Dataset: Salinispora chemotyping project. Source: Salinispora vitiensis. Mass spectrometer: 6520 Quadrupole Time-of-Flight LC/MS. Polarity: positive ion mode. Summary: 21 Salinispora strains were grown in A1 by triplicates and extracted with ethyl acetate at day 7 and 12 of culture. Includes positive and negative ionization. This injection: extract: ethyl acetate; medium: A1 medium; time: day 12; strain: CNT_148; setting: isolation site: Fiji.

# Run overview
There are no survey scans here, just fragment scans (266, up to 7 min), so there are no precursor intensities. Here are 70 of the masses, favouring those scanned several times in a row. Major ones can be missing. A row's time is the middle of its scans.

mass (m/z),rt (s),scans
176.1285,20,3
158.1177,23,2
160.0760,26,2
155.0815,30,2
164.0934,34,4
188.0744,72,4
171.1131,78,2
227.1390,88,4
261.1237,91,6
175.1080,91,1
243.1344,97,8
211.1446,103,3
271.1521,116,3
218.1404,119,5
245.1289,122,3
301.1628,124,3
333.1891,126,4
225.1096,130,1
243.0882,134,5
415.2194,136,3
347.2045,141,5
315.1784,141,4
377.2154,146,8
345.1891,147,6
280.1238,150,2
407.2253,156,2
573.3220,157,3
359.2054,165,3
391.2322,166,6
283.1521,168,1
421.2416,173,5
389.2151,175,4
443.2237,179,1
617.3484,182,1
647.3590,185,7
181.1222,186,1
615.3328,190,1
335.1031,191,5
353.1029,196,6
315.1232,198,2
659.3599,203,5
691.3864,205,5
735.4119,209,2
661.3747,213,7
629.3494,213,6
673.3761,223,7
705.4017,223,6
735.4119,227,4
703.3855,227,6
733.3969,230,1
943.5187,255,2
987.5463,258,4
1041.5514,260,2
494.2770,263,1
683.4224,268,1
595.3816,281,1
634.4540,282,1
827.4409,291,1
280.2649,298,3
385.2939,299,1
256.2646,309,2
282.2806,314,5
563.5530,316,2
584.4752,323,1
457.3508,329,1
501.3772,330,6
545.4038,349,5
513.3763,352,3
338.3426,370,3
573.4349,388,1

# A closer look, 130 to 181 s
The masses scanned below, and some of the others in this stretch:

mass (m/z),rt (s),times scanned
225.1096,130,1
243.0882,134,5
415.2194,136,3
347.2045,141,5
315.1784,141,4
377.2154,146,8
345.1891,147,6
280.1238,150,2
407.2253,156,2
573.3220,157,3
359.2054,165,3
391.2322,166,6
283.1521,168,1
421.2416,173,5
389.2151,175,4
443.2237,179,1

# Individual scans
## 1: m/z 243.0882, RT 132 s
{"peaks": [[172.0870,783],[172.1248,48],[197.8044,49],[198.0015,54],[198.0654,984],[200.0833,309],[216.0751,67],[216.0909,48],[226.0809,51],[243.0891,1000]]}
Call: Level 2: lumichrome | C12H10N4O2 | [M+H]+ | Cc1cc2nc3[nH]c(=O)[nH]c(=O)c3nc2cc1C. Belongs to Organoheterocyclic compounds / Pteridines and derivatives.
Peak assignments: 243.0891 precursor; 216.0751 C11H10N3O2+; 198.0654 C11H8N3O+; 172.0870 C10H10N3+

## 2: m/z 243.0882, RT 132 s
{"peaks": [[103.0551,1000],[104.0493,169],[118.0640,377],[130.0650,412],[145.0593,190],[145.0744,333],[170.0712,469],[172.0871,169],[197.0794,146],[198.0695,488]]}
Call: Tentatively lumichrome, Cc1cc2nc3[nH]c(=O)[nH]c(=O)c3nc2cc1C or a related isomer (C12H10N4O2, [M+H]+). Class: Pteridines and derivatives. A better scan would help confirm this.
Peak assignments: 172.0871 C10H10N3+; 170.0712 C10H8N3+; 130.0650 C9H8N+; 118.0640 C8H8N+; 104.0493 C7H6N+; 103.0551 C8H7+
Structure candidates for C12H10N4O2 [M+H]+, most likely first: lumichrome, Cc1cc2nc3[nH]c(=O)[nH]c(=O)c3nc2cc1C (0.42); 6,7-dimethyl-1H-benzo[g]pteridine-2,4-dione, Cc1ccc2nc3[nH]c(=O)[nH]c(=O)c3nc2c1C (0.04); not listed (0.54)

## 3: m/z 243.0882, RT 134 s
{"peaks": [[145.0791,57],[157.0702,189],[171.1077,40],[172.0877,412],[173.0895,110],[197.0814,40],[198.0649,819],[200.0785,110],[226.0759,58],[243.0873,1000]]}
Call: Likely lumichrome, Cc1cc2nc3[nH]c(=O)[nH]c(=O)c3nc2cc1C (C12H10N4O2, [M+H]+). A better scan would help confirm this.
Peak assignments: 243.0873 precursor; 198.0649 C11H8N3O+; 197.0814 C11H9N4+; 172.0877 C10H10N3+
Structure candidates for C12H10N4O2 [M+H]+, most likely first: lumichrome, Cc1cc2nc3[nH]c(=O)[nH]c(=O)c3nc2cc1C (0.74); 6,9-dimethyl-1H-benzo[g]pteridine-2,4-dione, Cc1ccc(C)c2nc3c(=O)[nH]c(=O)[nH]c3nc12 (0.05); not listed (0.21)

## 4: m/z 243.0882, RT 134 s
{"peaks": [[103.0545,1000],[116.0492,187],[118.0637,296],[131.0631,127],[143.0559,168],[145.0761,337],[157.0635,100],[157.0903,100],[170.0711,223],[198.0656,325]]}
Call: Tentative: lumichrome (C12H10N4O2, [M+H]+), Cc1cc2nc3[nH]c(=O)[nH]c(=O)c3nc2cc1C, or a close isomer. Compound class: Pteridines and derivatives.
Peak assignments: 198.0656 C11H8N3O+; 170.0711 C10H8N3+; 145.0761 C9H9N2+; 143.0559 C4H7N4O2+; 118.0637 C8H8N+; 116.0492 C8H6N+; 103.0545 C8H7+

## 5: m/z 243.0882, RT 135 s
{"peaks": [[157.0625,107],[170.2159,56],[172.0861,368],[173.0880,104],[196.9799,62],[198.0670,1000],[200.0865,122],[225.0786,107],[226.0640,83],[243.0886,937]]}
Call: lumichrome, Cc1cc2nc3[nH]c(=O)[nH]c(=O)c3nc2cc1C; C12H10N4O2, [M+H]+. No standard was run. Class: Pteridines and derivatives. A better scan would help confirm this.
Peak assignments: 243.0886 precursor; 198.0670 C11H8N3O+; 172.0861 C10H10N3+; 157.0625 C9H7N3+•
Structure candidates for C12H10N4O2 [M+H]+, most likely first: lumichrome, Cc1cc2nc3[nH]c(=O)[nH]c(=O)c3nc2cc1C (0.91); not listed (0.09)

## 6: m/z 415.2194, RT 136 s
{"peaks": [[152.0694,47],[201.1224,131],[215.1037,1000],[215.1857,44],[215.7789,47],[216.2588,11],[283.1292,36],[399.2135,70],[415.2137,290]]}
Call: Ion C18H31N4O7+, likely [M+H]+ of C18H30N4O7; structure open. Class: Macrolactams.
Peak assignments: 415.2137 precursor; 215.1857 C10H23N4O+; 215.1037 C9H15N2O4+; 201.1224 C9H17N2O3+; 152.0694 C8H10NO2+

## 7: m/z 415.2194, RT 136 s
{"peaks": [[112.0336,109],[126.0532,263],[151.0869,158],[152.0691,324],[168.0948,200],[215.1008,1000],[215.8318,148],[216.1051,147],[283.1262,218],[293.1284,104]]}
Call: Ion C18H31N4O7+, likely [M+H]+ of C18H30N4O7; structure open.
Peak assignments: 215.1008 C9H15N2O4+; 151.0869 C8H11N2O+; 126.0532 C4H6N4O+•
Structure candidates for C18H30N4O7 [M+H]+, most likely first: O=C1CCNC(=O)CCC(=O)N(O)CCCCCNC(=O)CCC(=O)N(O)CC1 (in silico) (0.13); not listed (0.87)

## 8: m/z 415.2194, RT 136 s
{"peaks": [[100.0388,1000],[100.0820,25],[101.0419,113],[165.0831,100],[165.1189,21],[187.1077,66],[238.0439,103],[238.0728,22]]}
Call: Ion C18H31N4O7+, likely [M+H]+ of C18H30N4O7; structure open. A better scan would help confirm this.
Peak assignments: 187.1077 C8H15N2O3+; 100.0388 C4H6NO2+

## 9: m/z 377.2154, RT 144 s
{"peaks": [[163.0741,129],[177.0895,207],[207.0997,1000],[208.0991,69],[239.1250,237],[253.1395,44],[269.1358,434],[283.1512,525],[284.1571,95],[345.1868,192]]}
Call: C14H28N6O6, [M+H]+: OCN(COC)c1nc(N(COC)COC)nc(N(COC)COC)n1 or an isomer (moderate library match).
Peak assignments: 283.1512 C11H19N6O3+; 269.1358 C12H19N3O4+•; 253.1395 C9H21N2O6+; 239.1250 C8H19N2O6+; 163.0741 C10H11O2+

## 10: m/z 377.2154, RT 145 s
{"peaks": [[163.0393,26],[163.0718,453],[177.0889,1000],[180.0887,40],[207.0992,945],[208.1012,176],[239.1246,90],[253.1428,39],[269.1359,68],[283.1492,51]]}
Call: [M+H]+ of C14H28N6O6; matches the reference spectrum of COCN(CO)c1nc(N(COC)COC)nc(N(COC)COC)n1. Stereochemistry is not determined.
Peak assignments: 283.1492 C11H19N6O3+; 239.1246 C8H19N2O6+; 207.0992 C8H11N6O+; 177.0889 C7H9N6+

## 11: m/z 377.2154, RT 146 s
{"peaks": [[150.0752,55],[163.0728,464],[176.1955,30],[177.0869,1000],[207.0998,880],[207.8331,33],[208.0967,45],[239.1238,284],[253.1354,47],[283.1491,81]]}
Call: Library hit: COCN(CO)c1nc(N(COC)COC)nc(N(COC)COC)n1; C14H28N6O6; [M+H]+. No standard was run, so an isomer is possible.
Peak assignments: 283.1491 C11H19N6O3+; 239.1238 C8H19N2O6+; 163.0728 C6H7N6+

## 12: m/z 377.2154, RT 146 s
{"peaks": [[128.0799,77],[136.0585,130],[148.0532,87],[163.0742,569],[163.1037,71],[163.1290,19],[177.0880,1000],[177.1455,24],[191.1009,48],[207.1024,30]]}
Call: Likely COCN(CO)c1nc(N(COC)COC)nc(N(COC)COC)n1 (C14H28N6O6, [M+H]+).
Peak assignments: 177.0880 C7H9N6+; 163.0742 C10H11O2+
Structure candidates for C14H28N6O6 [M+H]+, most likely first: COCN(CO)c1nc(N(COC)COC)nc(N(COC)COC)n1 (0.77); COCN(COC)c1nc(N(COC)COC)nc(N(COC)OC)n1 (0.05); not listed (0.18)

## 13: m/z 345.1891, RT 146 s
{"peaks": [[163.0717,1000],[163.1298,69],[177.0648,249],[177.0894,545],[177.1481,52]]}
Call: Best ion formula, uncertain: C13H25N6O5+. Another ion of the same compound would help confirm this.
Peak assignments: 177.1481 C9H21O3+; 177.0648 C9H9N2O2+

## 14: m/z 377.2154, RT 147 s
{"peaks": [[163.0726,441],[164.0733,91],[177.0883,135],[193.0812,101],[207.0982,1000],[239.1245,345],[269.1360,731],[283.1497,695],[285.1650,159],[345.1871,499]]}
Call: Likely COCN(CO)c1nc(N(COC)COC)nc(N(COC)COC)n1 (C14H28N6O6, [M+H]+). Class: Organonitrogen compounds.
Peak assignments: 345.1871 C13H25N6O5+; 285.1650 C11H21N6O3+; 283.1497 C11H19N6O3+; 269.1360 C12H19N3O4+•; 239.1245 C8H19N2O6+; 193.0812 C6H13N2O5+; 177.0883 C7H9N6+; 163.0726 C6H7N6+
Structure candidates for C14H28N6O6 [M+H]+, most likely first: COCN(CO)c1nc(N(COC)COC)nc(N(COC)COC)n1 (0.76); COCN(COC)c1nc(N(COC)COC)nc(N(COC)OC)n1 (0.05); not listed (0.19)

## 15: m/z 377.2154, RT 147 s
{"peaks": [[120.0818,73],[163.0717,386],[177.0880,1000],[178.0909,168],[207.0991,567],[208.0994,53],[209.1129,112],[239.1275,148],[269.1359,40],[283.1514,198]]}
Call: C14H28N6O6, [M+H]+: O(C)CN(COC)c1nc(N(CO)COC)nc(N(COC)COC)n1 or an isomer (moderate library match).
Peak assignments: 283.1514 C11H19N6O3+; 207.0991 C8H11N6O+

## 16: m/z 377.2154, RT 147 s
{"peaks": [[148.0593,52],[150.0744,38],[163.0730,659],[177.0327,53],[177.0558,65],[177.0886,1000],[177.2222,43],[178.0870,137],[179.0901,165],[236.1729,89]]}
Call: Likely COCN(CO)c1nc(N(COC)COC)nc(N(COC)COC)n1 (C14H28N6O6, [M+H]+).
Peak assignments: 179.0901 C7H15O5+; 178.0870 C10H12NO2+; 177.0886 C7H9N6+; 163.0730 C6H7N6+; 148.0593 C5H10NO4+
Structure candidates for C14H28N6O6 [M+H]+, most likely first: COCN(CO)c1nc(N(COC)COC)nc(N(COC)COC)n1 (0.77); COCN(COC)c1nc(N(COC)COC)nc(N(COC)OC)n1 (0.05); not listed (0.18)

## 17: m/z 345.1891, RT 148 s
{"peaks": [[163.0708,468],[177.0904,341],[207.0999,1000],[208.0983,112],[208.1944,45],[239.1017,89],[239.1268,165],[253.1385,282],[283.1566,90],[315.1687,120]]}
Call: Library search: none. Formula: undetermined.

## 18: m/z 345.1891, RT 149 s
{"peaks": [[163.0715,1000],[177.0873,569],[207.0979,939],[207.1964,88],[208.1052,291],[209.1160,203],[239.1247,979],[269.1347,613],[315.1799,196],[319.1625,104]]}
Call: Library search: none. Formula: undetermined.

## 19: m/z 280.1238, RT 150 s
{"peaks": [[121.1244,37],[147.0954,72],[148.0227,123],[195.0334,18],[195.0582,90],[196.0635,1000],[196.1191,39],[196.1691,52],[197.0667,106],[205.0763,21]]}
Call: Ion C12H18N5OS+, likely [M+H]+ of C12H17N5OS; structure open. A better scan would help confirm this.
Peak assignments: 196.0635 C7H10N5S+; 195.0582 C9H11N2OS+; 147.0954 C6H15N2S+
Structure candidates for C12H17N5OS [M+H]+, most likely first: N-methyl-2-methylsulfanyl-9-(oxan-2-yl)purin-6-amine, CNc1nc(SC)nc2c1ncn2C1CCCCO1 (0.11); CSc1nc(NCC=C(C)CO)c2c(ncn2C)n1 (0.06); not listed (0.83)

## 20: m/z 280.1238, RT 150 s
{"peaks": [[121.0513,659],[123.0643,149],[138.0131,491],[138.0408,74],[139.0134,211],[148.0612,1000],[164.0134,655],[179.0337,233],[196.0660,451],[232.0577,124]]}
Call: Ion C12H18N5OS+, likely [M+H]+ of C12H17N5OS; structure open. A better scan would help confirm this.
Peak assignments: 148.0612 C6H6N5+; 138.0131 C7H6OS+•; 121.0513 C5H5N4+
Structure candidates for C12H17N5OS [M+H]+, most likely first: N-methyl-2-methylsulfanyl-9-(oxan-2-yl)purin-6-amine, CNc1nc(SC)nc2c1ncn2C1CCCCO1 (0.11); CSc1nc(NCC=C(C)CO)c2c(ncn2C)n1 (0.06); not listed (0.83)

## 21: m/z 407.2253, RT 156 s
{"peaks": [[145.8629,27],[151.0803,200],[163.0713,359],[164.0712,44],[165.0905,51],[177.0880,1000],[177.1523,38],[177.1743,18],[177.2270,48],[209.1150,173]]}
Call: Ion C15H31N6O7+, likely [M+H]+ of C15H30N6O7; structure open. A better scan would help confirm this.
Peak assignments: 209.1150 C8H13N6O+; 165.0905 C10H13O2+; 164.0712 C9H10NO2+
Structure candidates for C15H30N6O7 [M+H]+, most likely first: COCOCN(COC)c1nc(N(CO)COC)nc(N(COC)COC)n1 (0.31); not listed (0.69)

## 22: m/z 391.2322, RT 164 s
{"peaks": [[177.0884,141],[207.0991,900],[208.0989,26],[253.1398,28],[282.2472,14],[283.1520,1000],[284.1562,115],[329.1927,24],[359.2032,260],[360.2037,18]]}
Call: C15H30N6O6, seen as [M+H]+. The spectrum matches Hexa(methoxymethyl)melamine, COCN(COC)c1nc(N(COC)COC)nc(N(COC)COC)n1 (MSI level 2). Regioisomers cannot be ruled out by MS2. Class: Organic nitrogen compounds > Organonitrogen compounds.
Peak assignments: 359.2032 C14H27N6O5+; 329.1927 C13H25N6O4+; 283.1520 C13H21N3O4+•; 253.1398 C9H21N2O6+; 207.0991 C8H11N6O+; 177.0884 C7H9N6+

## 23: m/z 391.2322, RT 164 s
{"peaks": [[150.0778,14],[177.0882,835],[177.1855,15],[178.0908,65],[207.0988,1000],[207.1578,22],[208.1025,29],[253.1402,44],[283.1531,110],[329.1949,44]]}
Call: Level 2: Hexa(methoxymethyl)melamine | C15H30N6O6 | [M+H]+ | COCN(COC)c1nc(N(COC)COC)nc(N(COC)COC)n1 Stereochemistry is not determined. Class: Organonitrogen compounds.
Peak assignments: 283.1531 C13H21N3O4+•; 253.1402 C9H21N2O6+; 207.0988 C8H11N6O+; 177.0882 C7H9N6+

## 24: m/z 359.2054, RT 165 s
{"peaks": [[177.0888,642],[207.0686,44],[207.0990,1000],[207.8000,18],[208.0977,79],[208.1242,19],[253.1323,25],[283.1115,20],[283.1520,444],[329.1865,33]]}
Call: Ion formula C14H27N6O5+; adduct and structure open. Class: Organonitrogen compounds.
Peak assignments: 283.1520 C11H19N6O3+; 208.0977 C11H14NO3+; 207.0990 C10H13N3O2+•; 177.0888 C7H9N6+

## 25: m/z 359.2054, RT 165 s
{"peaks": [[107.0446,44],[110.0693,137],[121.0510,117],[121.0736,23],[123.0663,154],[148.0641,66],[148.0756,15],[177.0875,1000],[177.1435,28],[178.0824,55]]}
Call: Ion formula C14H27N6O5+; adduct and structure open. Class: Organonitrogen compounds. A better scan would help confirm this.
Peak assignments: 178.0824 C5H12N3O4+; 123.0663 C5H7N4+; 121.0510 C5H5N4+; 107.0446 C2H7N2O3+

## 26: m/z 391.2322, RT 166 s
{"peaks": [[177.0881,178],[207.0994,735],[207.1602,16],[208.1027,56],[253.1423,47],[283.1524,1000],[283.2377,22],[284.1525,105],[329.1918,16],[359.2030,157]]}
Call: Hexa(methoxymethyl)melamine, C15H30N6O6, [M+H]+, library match (level 2). SMILES COCN(COC)c1nc(N(COC)COC)nc(N(COC)COC)n1 Stereochemistry is not determined. Belongs to Organonitrogen compounds.
Peak assignments: 359.2030 C14H27N6O5+; 329.1918 C13H25N6O4+; 283.1524 C13H21N3O4+•; 207.0994 C8H11N6O+; 177.0881 C7H9N6+

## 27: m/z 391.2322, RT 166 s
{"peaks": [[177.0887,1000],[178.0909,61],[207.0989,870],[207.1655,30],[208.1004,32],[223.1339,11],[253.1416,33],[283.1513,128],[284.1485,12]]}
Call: Hexa(methoxymethyl)melamine, COCN(COC)c1nc(N(COC)COC)nc(N(COC)COC)n1; C15H30N6O6, [M+H]+. No standard was run. Class: Organonitrogen compounds.
Peak assignments: 283.1513 C13H21N3O4+•; 207.0989 C8H11N6O+; 177.0887 C7H9N6+
Structure candidates for C15H30N6O6 [M+H]+, most likely first: Hexa(methoxymethyl)melamine, COCN(COC)c1nc(N(COC)COC)nc(N(COC)COC)n1 (0.93); not listed (0.07)

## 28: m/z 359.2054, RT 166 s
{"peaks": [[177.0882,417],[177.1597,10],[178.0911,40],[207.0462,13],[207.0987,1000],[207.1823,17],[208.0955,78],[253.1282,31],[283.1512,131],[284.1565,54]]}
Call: Ion formula C14H27N6O5+; adduct and structure open. Class: Organonitrogen compounds.
Peak assignments: 283.1512 C11H19N6O3+; 208.0955 C11H14NO3+; 207.0987 C7H15N2O5+; 177.0882 C7H9N6+

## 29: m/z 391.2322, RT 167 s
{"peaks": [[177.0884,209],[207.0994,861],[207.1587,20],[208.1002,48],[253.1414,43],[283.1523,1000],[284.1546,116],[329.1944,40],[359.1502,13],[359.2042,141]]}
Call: Hexa(methoxymethyl)melamine, C15H30N6O6, [M+H]+, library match (level 2). SMILES COCN(COC)c1nc(N(COC)COC)nc(N(COC)COC)n1. (Organic nitrogen compounds > Organonitrogen compounds).
Peak assignments: 359.2042 C14H27N6O5+; 283.1523 C13H21N3O4+•; 207.0994 C8H11N6O+; 177.0884 C7H9N6+

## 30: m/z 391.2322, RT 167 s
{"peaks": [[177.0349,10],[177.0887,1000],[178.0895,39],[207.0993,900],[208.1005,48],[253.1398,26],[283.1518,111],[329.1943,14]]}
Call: Neutral formula C15H30N6O6 ([M+H]+); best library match Hexa(methoxymethyl)melamine, SMILES COCN(COC)c1nc(N(COC)COC)nc(N(COC)COC)n1. No standard was run, so an isomer is possible. Compound class: Organic nitrogen compounds / Organonitrogen compounds.
Peak assignments: 283.1518 C13H21N3O4+•; 253.1398 C9H21N2O6+; 207.0993 C8H11N6O+; 177.0887 C7H9N6+

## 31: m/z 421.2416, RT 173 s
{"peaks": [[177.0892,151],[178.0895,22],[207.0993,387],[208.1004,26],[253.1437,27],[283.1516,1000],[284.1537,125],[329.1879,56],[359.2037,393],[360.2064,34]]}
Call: Likely COCOCN(COC)c1nc(N(COC)COC)nc(N(COC)COC)n1 (C16H32N6O7, [M+H]+). Class: Organonitrogen compounds.
Peak assignments: 359.2037 C14H27N6O5+; 207.0993 C8H11N6O+
Structure candidates for C16H32N6O7 [M+H]+, most likely first: COCOCN(COC)c1nc(N(COC)COC)nc(N(COC)COC)n1 (0.74); not listed (0.26)

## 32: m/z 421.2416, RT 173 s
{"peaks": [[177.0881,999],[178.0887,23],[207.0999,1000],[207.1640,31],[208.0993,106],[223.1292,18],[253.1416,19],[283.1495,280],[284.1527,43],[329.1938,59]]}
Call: Likely COCOCN(COC)c1nc(N(COC)COC)nc(N(COC)COC)n1 (C16H32N6O7, [M+H]+). Class: Organonitrogen compounds.
Peak assignments: 329.1938 C13H25N6O4+; 283.1495 C10H23N2O7+; 208.0993 C14H12N2+•; 177.0881 C7H9N6+
Structure candidates for C16H32N6O7 [M+H]+, most likely first: COCOCN(COC)c1nc(N(COC)COC)nc(N(COC)COC)n1 (0.76); not listed (0.24)

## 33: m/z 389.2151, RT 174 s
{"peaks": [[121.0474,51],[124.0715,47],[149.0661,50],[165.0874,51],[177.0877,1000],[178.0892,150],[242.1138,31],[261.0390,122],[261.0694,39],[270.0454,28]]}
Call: Ion C15H29N6O6+, likely [M+H]+ of C15H28N6O6; structure open. A better scan would help confirm this.
Structure candidates for C15H28N6O6 [M+H]+, most likely first: COCN(COC)c1nc(N(COC)COC)nc(N2COC(C)OC2)n1 (0.07); COCN(CC=O)c1nc(N(COC)COC)nc(N(COC)COC)n1 (0.05); not listed (0.88)

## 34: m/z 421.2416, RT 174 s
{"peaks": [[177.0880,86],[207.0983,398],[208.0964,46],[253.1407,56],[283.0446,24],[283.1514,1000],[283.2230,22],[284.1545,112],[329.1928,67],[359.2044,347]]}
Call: Likely COCOCN(COC)c1nc(N(COC)COC)nc(N(COC)COC)n1 (C16H32N6O7, [M+H]+). Class: Organonitrogen compounds.
Peak assignments: 359.2044 C14H27N6O5+; 329.1928 C13H25N6O4+; 253.1407 C9H21N2O6+; 208.0964 C11H14NO3+
Structure candidates for C16H32N6O7 [M+H]+, most likely first: COCOCN(COC)c1nc(N(COC)COC)nc(N(COC)COC)n1 (0.74); not listed (0.26)

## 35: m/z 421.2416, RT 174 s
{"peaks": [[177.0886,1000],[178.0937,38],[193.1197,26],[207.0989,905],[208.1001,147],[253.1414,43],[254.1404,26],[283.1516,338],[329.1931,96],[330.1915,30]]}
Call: Likely COCOCN(COC)c1nc(N(COC)COC)nc(N(COC)COC)n1 (C16H32N6O7, [M+H]+). Class: Organonitrogen compounds.
Peak assignments: 329.1931 C13H25N6O4+; 207.0989 C8H11N6O+; 177.0886 C7H9N6+
Structure candidates for C16H32N6O7 [M+H]+, most likely first: COCOCN(COC)c1nc(N(COC)COC)nc(N(COC)COC)n1 (0.76); not listed (0.24)

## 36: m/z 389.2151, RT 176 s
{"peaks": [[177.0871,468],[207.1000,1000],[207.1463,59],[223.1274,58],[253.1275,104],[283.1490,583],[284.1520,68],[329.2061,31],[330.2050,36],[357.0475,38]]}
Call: Ion C15H29N6O6+, likely [M+H]+ of C15H28N6O6; structure open.
Peak assignments: 283.1490 C11H19N6O3+; 253.1275 C11H17N4O3+; 223.1274 C8H19N2O5+
Structure candidates for C15H28N6O6 [M+H]+, most likely first: COCN(COC)c1nc(N(COC)COC)nc(N2COC(C)OC2)n1 (0.09); COCN(CC=O)c1nc(N(COC)COC)nc(N(COC)COC)n1 (0.06); not listed (0.85)

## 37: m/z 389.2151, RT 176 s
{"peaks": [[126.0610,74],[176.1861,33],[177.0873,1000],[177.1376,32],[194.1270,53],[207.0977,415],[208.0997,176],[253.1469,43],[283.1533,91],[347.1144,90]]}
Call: Ion C15H29N6O6+, likely [M+H]+ of C15H28N6O6; structure open.
Structure candidates for C15H28N6O6 [M+H]+, most likely first: COCN(COC)c1nc(N(COC)COC)nc(N2COC(C)OC2)n1 (0.10); COCN(COC)c1nc(N(COC)COC)nc(N(COC)C(C)=O)n1 (in silico) (0.03); not listed (0.87)

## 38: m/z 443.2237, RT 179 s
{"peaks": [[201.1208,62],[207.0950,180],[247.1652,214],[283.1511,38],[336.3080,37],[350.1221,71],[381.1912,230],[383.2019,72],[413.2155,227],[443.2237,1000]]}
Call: Ion formula C16H32N6NaO7+; adduct and structure open. Class: Organonitrogen compounds. A better scan would help confirm this.
Peak assignments: 443.2237 precursor; 207.0950 C6H12N6NaO+; 201.1208 C7H18N2NaO3+

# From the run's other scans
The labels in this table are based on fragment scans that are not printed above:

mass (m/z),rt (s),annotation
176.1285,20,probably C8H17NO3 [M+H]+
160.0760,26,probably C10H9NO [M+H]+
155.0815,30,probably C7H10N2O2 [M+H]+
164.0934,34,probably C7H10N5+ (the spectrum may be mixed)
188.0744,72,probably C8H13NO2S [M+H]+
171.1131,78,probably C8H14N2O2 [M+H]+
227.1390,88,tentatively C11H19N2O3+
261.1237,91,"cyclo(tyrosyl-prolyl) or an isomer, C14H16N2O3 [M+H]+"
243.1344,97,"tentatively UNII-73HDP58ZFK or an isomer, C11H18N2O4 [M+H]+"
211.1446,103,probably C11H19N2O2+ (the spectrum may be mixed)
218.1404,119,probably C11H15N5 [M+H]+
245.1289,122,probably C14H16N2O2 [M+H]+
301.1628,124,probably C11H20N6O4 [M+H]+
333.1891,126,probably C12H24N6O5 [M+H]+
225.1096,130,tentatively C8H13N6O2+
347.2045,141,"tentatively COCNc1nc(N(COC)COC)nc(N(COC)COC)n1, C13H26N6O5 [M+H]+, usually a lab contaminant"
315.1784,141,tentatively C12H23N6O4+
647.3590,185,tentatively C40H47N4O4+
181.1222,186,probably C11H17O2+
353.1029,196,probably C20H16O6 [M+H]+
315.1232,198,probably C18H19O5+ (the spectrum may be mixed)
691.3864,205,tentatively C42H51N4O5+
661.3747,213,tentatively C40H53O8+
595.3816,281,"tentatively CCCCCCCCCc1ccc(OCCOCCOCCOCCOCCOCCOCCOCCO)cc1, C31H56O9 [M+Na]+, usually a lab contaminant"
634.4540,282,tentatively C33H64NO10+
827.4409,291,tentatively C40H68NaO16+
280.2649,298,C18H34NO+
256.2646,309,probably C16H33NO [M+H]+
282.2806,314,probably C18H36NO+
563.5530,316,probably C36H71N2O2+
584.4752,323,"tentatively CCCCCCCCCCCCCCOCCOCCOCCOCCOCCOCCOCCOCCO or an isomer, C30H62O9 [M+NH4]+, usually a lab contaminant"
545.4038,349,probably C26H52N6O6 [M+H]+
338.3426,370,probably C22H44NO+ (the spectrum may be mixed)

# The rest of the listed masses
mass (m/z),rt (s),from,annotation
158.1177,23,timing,probably [M+H-H2O]+ of the molecule that gives 176.1285 (C8H17NO3)
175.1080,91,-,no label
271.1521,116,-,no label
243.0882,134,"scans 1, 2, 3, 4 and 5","putatively lumichrome, C12H10N4O2 [M+H]+"
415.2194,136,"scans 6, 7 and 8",probably C18H30N4O7 [M+H]+
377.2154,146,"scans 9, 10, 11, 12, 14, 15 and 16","putatively COCN(CO)c1nc(N(COC)COC)nc(N(COC)COC)n1, C14H28N6O6 [M+H]+, usually a lab contaminant"
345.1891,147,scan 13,tentatively C13H25N6O5+
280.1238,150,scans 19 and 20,probably C12H17N5OS [M+H]+
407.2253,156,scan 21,probably C15H30N6O7 [M+H]+
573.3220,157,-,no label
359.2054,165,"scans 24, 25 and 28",C14H27N6O5+
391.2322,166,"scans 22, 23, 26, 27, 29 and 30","putatively Hexa(methoxymethyl)melamine, C15H30N6O6 [M+H]+, usually a lab contaminant"
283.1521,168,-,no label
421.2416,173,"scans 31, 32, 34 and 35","likely COCOCN(COC)c1nc(N(COC)COC)nc(N(COC)COC)n1, C16H32N6O7 [M+H]+, usually a lab contaminant"
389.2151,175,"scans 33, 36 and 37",probably C15H28N6O6 [M+H]+
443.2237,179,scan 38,probably C16H32N6NaO7+
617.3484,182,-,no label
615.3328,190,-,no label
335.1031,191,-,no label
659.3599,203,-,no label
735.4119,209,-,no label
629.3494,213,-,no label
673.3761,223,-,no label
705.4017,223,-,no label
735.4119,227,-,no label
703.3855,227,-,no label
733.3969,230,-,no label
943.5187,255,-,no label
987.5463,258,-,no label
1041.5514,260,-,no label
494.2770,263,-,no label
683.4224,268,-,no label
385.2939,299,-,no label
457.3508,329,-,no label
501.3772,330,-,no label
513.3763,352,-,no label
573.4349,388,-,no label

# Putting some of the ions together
- At 20 s, 2 masses probably come from one molecule, C8H17NO3: 176.1285 [M+H]+ and 158.1177 [M+H-H2O]+.